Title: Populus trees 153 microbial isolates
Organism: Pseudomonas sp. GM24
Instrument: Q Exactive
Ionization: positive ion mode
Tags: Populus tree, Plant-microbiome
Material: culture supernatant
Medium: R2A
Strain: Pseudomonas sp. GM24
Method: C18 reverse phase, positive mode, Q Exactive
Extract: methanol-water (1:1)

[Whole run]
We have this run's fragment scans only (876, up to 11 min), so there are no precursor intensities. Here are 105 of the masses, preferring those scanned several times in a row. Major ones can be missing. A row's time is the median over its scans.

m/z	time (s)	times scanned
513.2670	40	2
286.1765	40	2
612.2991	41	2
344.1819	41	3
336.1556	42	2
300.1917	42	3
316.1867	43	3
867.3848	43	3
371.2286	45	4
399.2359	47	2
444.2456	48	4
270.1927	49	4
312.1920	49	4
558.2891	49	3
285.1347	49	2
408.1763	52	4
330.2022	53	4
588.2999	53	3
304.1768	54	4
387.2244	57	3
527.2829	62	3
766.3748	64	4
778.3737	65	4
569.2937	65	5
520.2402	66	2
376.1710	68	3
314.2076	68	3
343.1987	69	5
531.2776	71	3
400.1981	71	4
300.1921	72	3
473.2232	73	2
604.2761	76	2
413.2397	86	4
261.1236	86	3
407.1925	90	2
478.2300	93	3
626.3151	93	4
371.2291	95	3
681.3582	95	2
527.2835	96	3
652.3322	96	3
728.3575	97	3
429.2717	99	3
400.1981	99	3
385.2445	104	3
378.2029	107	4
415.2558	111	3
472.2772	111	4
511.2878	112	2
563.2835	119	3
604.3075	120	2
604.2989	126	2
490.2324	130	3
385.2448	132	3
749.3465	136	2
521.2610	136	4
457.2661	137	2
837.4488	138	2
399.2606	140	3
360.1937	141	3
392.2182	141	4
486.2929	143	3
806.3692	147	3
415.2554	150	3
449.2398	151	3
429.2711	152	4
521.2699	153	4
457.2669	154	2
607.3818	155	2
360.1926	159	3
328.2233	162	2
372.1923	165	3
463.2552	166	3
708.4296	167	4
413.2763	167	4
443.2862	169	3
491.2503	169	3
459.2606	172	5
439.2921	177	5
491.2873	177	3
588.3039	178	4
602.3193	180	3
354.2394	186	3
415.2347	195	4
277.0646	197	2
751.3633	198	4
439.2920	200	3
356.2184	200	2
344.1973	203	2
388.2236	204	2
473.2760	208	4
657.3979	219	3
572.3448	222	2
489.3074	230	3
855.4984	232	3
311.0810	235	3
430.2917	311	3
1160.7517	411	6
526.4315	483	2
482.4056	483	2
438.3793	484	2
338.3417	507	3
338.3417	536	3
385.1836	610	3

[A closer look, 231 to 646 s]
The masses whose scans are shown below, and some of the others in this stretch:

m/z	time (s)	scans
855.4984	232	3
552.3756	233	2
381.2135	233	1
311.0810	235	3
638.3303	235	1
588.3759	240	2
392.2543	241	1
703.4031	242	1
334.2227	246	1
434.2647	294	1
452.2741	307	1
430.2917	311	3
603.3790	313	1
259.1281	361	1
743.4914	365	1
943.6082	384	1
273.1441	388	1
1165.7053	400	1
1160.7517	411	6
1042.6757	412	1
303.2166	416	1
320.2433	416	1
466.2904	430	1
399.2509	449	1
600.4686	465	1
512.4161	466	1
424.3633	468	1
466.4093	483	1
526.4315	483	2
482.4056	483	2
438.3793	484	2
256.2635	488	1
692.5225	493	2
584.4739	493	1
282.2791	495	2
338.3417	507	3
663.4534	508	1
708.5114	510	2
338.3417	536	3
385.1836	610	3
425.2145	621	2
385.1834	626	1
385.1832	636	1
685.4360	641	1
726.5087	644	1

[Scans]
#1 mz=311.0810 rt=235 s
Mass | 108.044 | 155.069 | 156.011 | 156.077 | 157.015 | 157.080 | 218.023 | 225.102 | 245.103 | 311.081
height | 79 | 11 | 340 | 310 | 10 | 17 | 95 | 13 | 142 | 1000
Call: Neutral formula C12H14N4O4S ([M+H]+); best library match Sulfadimethoxine, SMILES O=S(=O)(Nc1cc(OC)nc(OC)n1)c1ccc(N)cc1. Stereochemistry is not determined. Class: Benzenoids > Benzene and substituted derivatives.
Fragment ions:
108.044 = C6H6NO+
156.011 = C6H6NO2S+ (*S(=O)(=O)c1ccc(N)cc1)
156.077 = C6H10N3O2+ (*Nc1cc(OC)nc(OC)n1)
218.023 = C6H8N3O4S+ (*S(=O)(=O)Nc1cc(OC)nc(OC)n1)
245.103 = C12H13N4O2+
311.081 = C12H15N4O4S+ precursor

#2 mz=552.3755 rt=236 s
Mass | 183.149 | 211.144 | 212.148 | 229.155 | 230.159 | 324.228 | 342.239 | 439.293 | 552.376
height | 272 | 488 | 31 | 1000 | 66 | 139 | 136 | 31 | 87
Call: Ion C28H50N5O6+, likely [M+H]+ of C28H49N5O6; structure open. (p = 0.97). Likely class: Carboxylic acids and derivatives.
Structure candidates for C28H49N5O6 [M+H]+, most likely first:
CC(C)CC(N)C(=O)N1CCCC1C(=O)NC(CC(C)C)C(=O)N1CCCC1C(=O)NC(CC(C)C)C(=O)O: 0.33
CCC(C)C(N)C(=O)N1CCCC1C(=O)NC(C(=O)N1CCCC1C(=O)NC(C(=O)O)C(C)CC)C(C)CC (in silico): 0.10
not listed: 0.57
Fragment ions:
183.149 = C10H19N2O+
211.144 = C11H19N2O2+
229.155 = C11H21N2O3+
324.228 = C17H30N3O3+
342.239 = C17H32N3O4+
552.376 = C28H50N5O6+ precursor

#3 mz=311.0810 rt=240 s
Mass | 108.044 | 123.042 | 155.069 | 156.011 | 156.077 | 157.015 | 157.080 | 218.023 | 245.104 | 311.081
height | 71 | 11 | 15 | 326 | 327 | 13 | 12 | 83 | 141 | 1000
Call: Neutral formula C12H14N4O4S ([M+H]+); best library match Sulfadimethoxine, SMILES COc1cc(NS(=O)(=O)c2ccc(N)cc2)nc(OC)n1. A positional isomer or stereoisomer could give the same spectrum.
Fragment ions:
108.044 = C6H6NO+
156.011 = C6H6NO2S+ (*S(=O)(=O)c1ccc(N)cc1)
156.077 = C6H10N3O2+ (*Nc1cc(OC)nc(OC)n1)
218.023 = C6H8N3O4S+ (*S(=O)(=O)Nc1cc(OC)nc(OC)n1)
245.104 = C12H13N4O2+
311.081 = C12H15N4O4S+ precursor

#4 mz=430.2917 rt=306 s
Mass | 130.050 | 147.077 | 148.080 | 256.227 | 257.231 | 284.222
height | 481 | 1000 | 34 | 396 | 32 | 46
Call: Ion C21H40N3O6+, likely [M+H]+ of C21H39N3O6; structure open. (p = 0.92).
Fragment ions:
130.050 = C5H8NO3+
147.077 = C5H11N2O3+
256.227 = C15H30NO2+
284.222 = C16H30NO3+

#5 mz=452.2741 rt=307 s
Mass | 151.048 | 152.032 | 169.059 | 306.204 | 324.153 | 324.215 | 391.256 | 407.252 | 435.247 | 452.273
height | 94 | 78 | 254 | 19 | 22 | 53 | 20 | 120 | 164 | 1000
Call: Appears at about the same time as scan 4, and the two masses fit one molecule, C21H39N3O6, as [M+H]+ there and [M+Na]+ here. That would make the ion C21H39N3NaO6+.
Fragment ions:
151.048 = C5H8N2NaO2+
152.032 = C5H7NNaO3+
169.059 = C5H10N2NaO3+
306.204 = C16H29NNaO3+
324.153 = C13H23N3NaO5+
324.215 = C16H31NNaO4+
391.256 = C20H36N2NaO4+
407.252 = C20H36N2NaO5+
435.247 = C21H36N2NaO6+
452.273 = C21H39N3NaO6+ precursor

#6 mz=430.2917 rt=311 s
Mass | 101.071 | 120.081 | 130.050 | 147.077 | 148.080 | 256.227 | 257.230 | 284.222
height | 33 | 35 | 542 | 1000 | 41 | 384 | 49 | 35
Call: Ion C21H40N3O6+, likely [M+H]+ of C21H39N3O6; structure open. (p = 0.92).
Fragment ions:
130.050 = C5H8NO3+
147.077 = C5H11N2O3+
256.227 = C15H30NO2+

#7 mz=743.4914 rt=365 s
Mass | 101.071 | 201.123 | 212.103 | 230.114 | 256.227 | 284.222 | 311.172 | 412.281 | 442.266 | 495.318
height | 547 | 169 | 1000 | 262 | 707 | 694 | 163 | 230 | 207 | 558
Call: Tentative composition C36H67N6O10+. (p = 0.56).
Fragment ions:
101.071 = C4H9N2O+
201.123 = C9H17N2O3+
212.103 = C9H14N3O3+
230.114 = C9H16N3O4+
256.227 = C15H30NO2+
284.222 = C16H30NO3+
412.281 = C21H38N3O5+

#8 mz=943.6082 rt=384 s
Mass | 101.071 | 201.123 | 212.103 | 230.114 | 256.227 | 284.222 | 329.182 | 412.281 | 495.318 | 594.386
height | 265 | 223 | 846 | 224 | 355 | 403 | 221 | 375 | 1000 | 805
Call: By mass alone: 101.071 C4H9N2O+. No confident formula. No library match.

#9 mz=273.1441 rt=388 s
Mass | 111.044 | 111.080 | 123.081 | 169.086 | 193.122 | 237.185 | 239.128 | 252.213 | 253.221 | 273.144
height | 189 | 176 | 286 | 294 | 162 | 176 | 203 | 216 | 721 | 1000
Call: By mass alone: 123.081 C8H11O+, 111.080 C7H11O+, 111.044 C6H7O2+. No confident formula. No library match.

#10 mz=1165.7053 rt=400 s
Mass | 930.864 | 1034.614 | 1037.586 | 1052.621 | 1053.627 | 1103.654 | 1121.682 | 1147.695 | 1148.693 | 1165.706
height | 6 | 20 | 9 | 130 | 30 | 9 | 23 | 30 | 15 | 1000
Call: Tentative composition C54H98N10NaO16+. (p = 0.69).
Structure candidates for C54H98N10O16 [M+Na]+, most likely first:
Pseudodesmin C, CCCCCCCC(O)CC(=O)NC(CC(C)C)C(=O)NC(CCC(N)=O)C(=O)NC(C(=O)NC(C(=O)NC(CC(C)C)C(=O)NC(CO)C(=O)NC(CC(C)C)C(=O)NC(CO)C(=O)NC(C(=O)O)C(C)CC)C(C)C)C(C)O: 0.36
not listed: 0.64
Fragment ions:
1147.695 = C54H96N10NaO15+
1165.706 = C54H98N10NaO16+ precursor

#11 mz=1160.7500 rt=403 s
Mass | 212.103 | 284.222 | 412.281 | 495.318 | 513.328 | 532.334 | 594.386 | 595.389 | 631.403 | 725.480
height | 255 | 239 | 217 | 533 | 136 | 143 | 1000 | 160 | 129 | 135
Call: Tentative composition C54H102N11O16+. (p = 0.89).
Fragment ions:
212.103 = C9H14N3O3+
284.222 = C16H30NO3+

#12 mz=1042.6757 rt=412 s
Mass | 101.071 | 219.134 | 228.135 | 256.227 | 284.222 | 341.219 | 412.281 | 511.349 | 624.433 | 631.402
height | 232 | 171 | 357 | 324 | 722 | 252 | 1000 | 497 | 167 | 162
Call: By mass alone: 101.071 C4H9N2O+. No confident formula. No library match.

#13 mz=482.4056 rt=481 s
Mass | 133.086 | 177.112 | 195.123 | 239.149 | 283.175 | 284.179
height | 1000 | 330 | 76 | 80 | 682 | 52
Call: Ion C25H56NO7+, likely [M+NH4]+ of C25H52O7; structure open. (p = 0.90). Likely class: Organooxygen compounds.
Structure candidates for C25H52O7 [M+NH4]+, most likely first:
CCCCCCCCCCCCCOCCOCCOCCOCCOCCOCCO: 0.24
CCCCCCCCCCCC(C)OCCOCCOCCOCCOCCOCCO (in silico): 0.08
not listed: 0.68
Fragment ions:
195.123 = C8H19O5+
239.149 = C10H23O6+
283.175 = C12H27O7+

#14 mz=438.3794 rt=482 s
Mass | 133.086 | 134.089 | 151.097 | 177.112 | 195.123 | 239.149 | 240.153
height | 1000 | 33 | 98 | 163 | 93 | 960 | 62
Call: Ion C23H52NO6+, likely [M+NH4]+ of C23H48O6; structure open. (p = 0.92).
Structure candidates for C23H48O6 [M+NH4]+, most likely first:
2-[2-[2-[2-(2-tridecoxyethoxy)ethoxy]ethoxy]ethoxy]ethanol, CCCCCCCCCCCCCOCCOCCOCCOCCOCCO: 0.13
CCCCCCCCCCCC(C)OCCOCCOCCOCCOCCO (in silico): 0.12
not listed: 0.75
Fragment ions:
151.097 = C6H15O4+
195.123 = C8H19O5+
239.149 = C10H23O6+

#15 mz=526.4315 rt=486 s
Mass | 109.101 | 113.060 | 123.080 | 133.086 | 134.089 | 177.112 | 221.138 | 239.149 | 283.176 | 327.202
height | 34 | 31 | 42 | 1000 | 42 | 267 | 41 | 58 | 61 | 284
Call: Ion C27H60NO8+, likely [M+NH4]+ of C27H56O8; structure open. (p = 0.97). Likely class: Organooxygen compounds.
Structure candidates for C27H56O8 [M+NH4]+, most likely first:
CCCCCCCCCCCCCOCCOCCOCCOCCOCCOCCOCCO: 0.17
CCCCCCCCCCCC(C)OCCOCCOCCOCCOCCOCCOCCO (in silico): 0.09
not listed: 0.74
Fragment ions:
123.080 = C8H11O+
239.149 = C10H23O6+
283.176 = C12H27O7+
327.202 = C14H31O8+

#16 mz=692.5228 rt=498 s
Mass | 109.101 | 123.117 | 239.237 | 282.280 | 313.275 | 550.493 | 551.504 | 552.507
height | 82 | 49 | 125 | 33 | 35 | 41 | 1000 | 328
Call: phosphatidylethanolamine; PE 32:0; C37H74NO8P; [M+H]+.
Fragment ions:
109.101 = C8H13+
123.117 = C9H15+
239.237 = C16H31O+
551.504 = C35H67O4+

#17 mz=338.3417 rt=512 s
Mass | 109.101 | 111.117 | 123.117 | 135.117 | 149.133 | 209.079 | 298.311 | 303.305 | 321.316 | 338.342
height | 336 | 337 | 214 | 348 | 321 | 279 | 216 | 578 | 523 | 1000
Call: Tentative: FA 22:1 amide (C22H43NO, [M+H]+). Double-bond position and branching are not determined.
Fragment ions:
109.101 = C8H13+
111.117 = C8H15+
123.117 = C9H15+
135.117 = C10H15+
149.133 = C11H17+
303.305 = C22H39+
321.316 = C22H41O+
338.342 = C22H44NO+ precursor

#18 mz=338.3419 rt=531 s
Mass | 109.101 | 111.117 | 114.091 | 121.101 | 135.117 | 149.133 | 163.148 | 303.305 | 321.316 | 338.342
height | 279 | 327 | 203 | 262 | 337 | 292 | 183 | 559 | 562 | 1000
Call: [M+H]+ of FA 22:1 amide, C22H43NO; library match, given at the level the spectrum supports. The chain is known only by its carbons and double bonds. Compound class: fatty acid amide.
Fragment ions:
109.101 = C8H13+
111.117 = C8H15+
114.091 = C6H12NO+
121.101 = C9H13+
135.117 = C10H15+
149.133 = C11H17+
163.148 = C12H19+
303.305 = C22H39+
321.316 = C22H41O+
338.342 = C22H44NO+ precursor

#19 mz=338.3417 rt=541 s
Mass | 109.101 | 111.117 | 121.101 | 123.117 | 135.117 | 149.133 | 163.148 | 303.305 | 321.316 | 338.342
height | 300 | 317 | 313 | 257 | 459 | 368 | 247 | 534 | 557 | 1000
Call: Tentative: FA 22:1 amide (C22H43NO, [M+H]+). The chain is known only by its carbons and double bonds.
Fragment ions:
109.101 = C8H13+
111.117 = C8H15+
121.101 = C9H13+
123.117 = C9H15+
135.117 = C10H15+
149.133 = C11H17+
163.148 = C12H19+
303.305 = C22H39+
321.316 = C22H41O+
338.342 = C22H44NO+ precursor

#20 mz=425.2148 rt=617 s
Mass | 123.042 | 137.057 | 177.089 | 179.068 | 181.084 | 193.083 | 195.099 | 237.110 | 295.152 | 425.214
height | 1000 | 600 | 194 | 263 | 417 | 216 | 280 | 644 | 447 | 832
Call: Ion C20H34NaO8+, likely [M+Na]+ of C20H34O8; structure open. (p = 0.90).
Fragment ions:
123.042 = C5H8NaO2+
137.057 = C6H10NaO2+
177.089 = C9H14NaO2+
179.068 = C8H12NaO3+
181.084 = C8H14NaO3+
193.083 = C9H14NaO3+
195.099 = C9H16NaO3+
237.110 = C11H18NaO4+
295.152 = C14H24NaO5+
425.214 = C20H34NaO8+ precursor

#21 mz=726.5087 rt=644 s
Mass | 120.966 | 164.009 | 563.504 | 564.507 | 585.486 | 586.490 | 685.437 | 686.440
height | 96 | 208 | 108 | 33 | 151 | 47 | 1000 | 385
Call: Tentative composition C38H74NNaO8P+. Some main peaks are unassigned, so the spectrum may be mixed.

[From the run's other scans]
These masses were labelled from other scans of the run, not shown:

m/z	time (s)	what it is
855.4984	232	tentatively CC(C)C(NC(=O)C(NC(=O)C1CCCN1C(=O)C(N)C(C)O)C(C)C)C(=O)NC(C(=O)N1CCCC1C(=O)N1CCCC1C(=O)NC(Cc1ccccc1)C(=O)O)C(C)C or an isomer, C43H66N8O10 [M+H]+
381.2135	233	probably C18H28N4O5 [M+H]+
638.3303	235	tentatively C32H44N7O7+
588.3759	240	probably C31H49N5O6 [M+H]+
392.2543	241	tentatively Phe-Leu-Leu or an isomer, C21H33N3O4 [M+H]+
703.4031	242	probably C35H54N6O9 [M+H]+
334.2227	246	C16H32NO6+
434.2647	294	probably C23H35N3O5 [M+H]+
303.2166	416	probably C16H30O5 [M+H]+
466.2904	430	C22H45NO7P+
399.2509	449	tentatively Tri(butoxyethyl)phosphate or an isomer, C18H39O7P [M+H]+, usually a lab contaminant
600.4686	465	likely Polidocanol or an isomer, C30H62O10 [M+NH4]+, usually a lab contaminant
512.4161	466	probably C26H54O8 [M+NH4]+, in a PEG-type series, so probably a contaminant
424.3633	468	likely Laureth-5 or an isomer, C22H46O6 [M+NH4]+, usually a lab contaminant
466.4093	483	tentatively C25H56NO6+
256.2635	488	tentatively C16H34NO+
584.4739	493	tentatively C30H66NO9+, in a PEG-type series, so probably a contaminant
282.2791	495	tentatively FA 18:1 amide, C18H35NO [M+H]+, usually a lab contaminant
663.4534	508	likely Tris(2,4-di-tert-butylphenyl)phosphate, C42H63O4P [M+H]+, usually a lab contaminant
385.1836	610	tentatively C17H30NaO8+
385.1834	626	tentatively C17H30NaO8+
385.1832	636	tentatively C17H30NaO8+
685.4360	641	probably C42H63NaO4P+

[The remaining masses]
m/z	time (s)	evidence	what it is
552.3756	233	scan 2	probably C28H49N5O6 [M+H]+
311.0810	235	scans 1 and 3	putatively Sulfadimethoxine, C12H14N4O4S [M+H]+, often an added standard
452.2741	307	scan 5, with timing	probably [M+Na]+ of the molecule that gives 430.2917 (C21H39N3O6)
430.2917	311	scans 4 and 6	probably C21H39N3O6 [M+H]+
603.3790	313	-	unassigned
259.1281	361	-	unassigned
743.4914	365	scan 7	tentatively C36H67N6O10+
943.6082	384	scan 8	unassigned
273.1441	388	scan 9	unassigned
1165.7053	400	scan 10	tentatively C54H98N10NaO16+
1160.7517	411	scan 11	tentatively C54H102N11O16+
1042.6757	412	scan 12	unassigned
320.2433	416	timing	probably [M+NH4]+ of the molecule that gives 303.2166 (C16H30O5)
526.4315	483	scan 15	probably C27H56O8 [M+NH4]+
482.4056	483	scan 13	probably C25H52O7 [M+NH4]+
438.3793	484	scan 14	probably C23H48O6 [M+NH4]+
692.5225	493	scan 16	PE 32:0, C37H74NO8P [M+H]+
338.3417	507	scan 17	tentatively FA 22:1 amide or an isomer, C22H43NO [M+H]+, usually a lab contaminant
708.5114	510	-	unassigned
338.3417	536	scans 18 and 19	putatively FA 22:1 amide, C22H43NO [M+H]+, usually a lab contaminant
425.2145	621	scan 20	probably C20H34O8 [M+Na]+
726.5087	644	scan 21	tentatively C38H74NNaO8P+ (the spectrum may be mixed)

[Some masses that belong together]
- At 311 s, 2 masses probably come from one molecule, C21H39N3O6: 430.2917 [M+H]+ and 452.2741 [M+Na]+.
- At 416 s, 2 masses probably come from one molecule, C16H30O5: 303.2166 [M+H]+ and 320.2433 [M+NH4]+.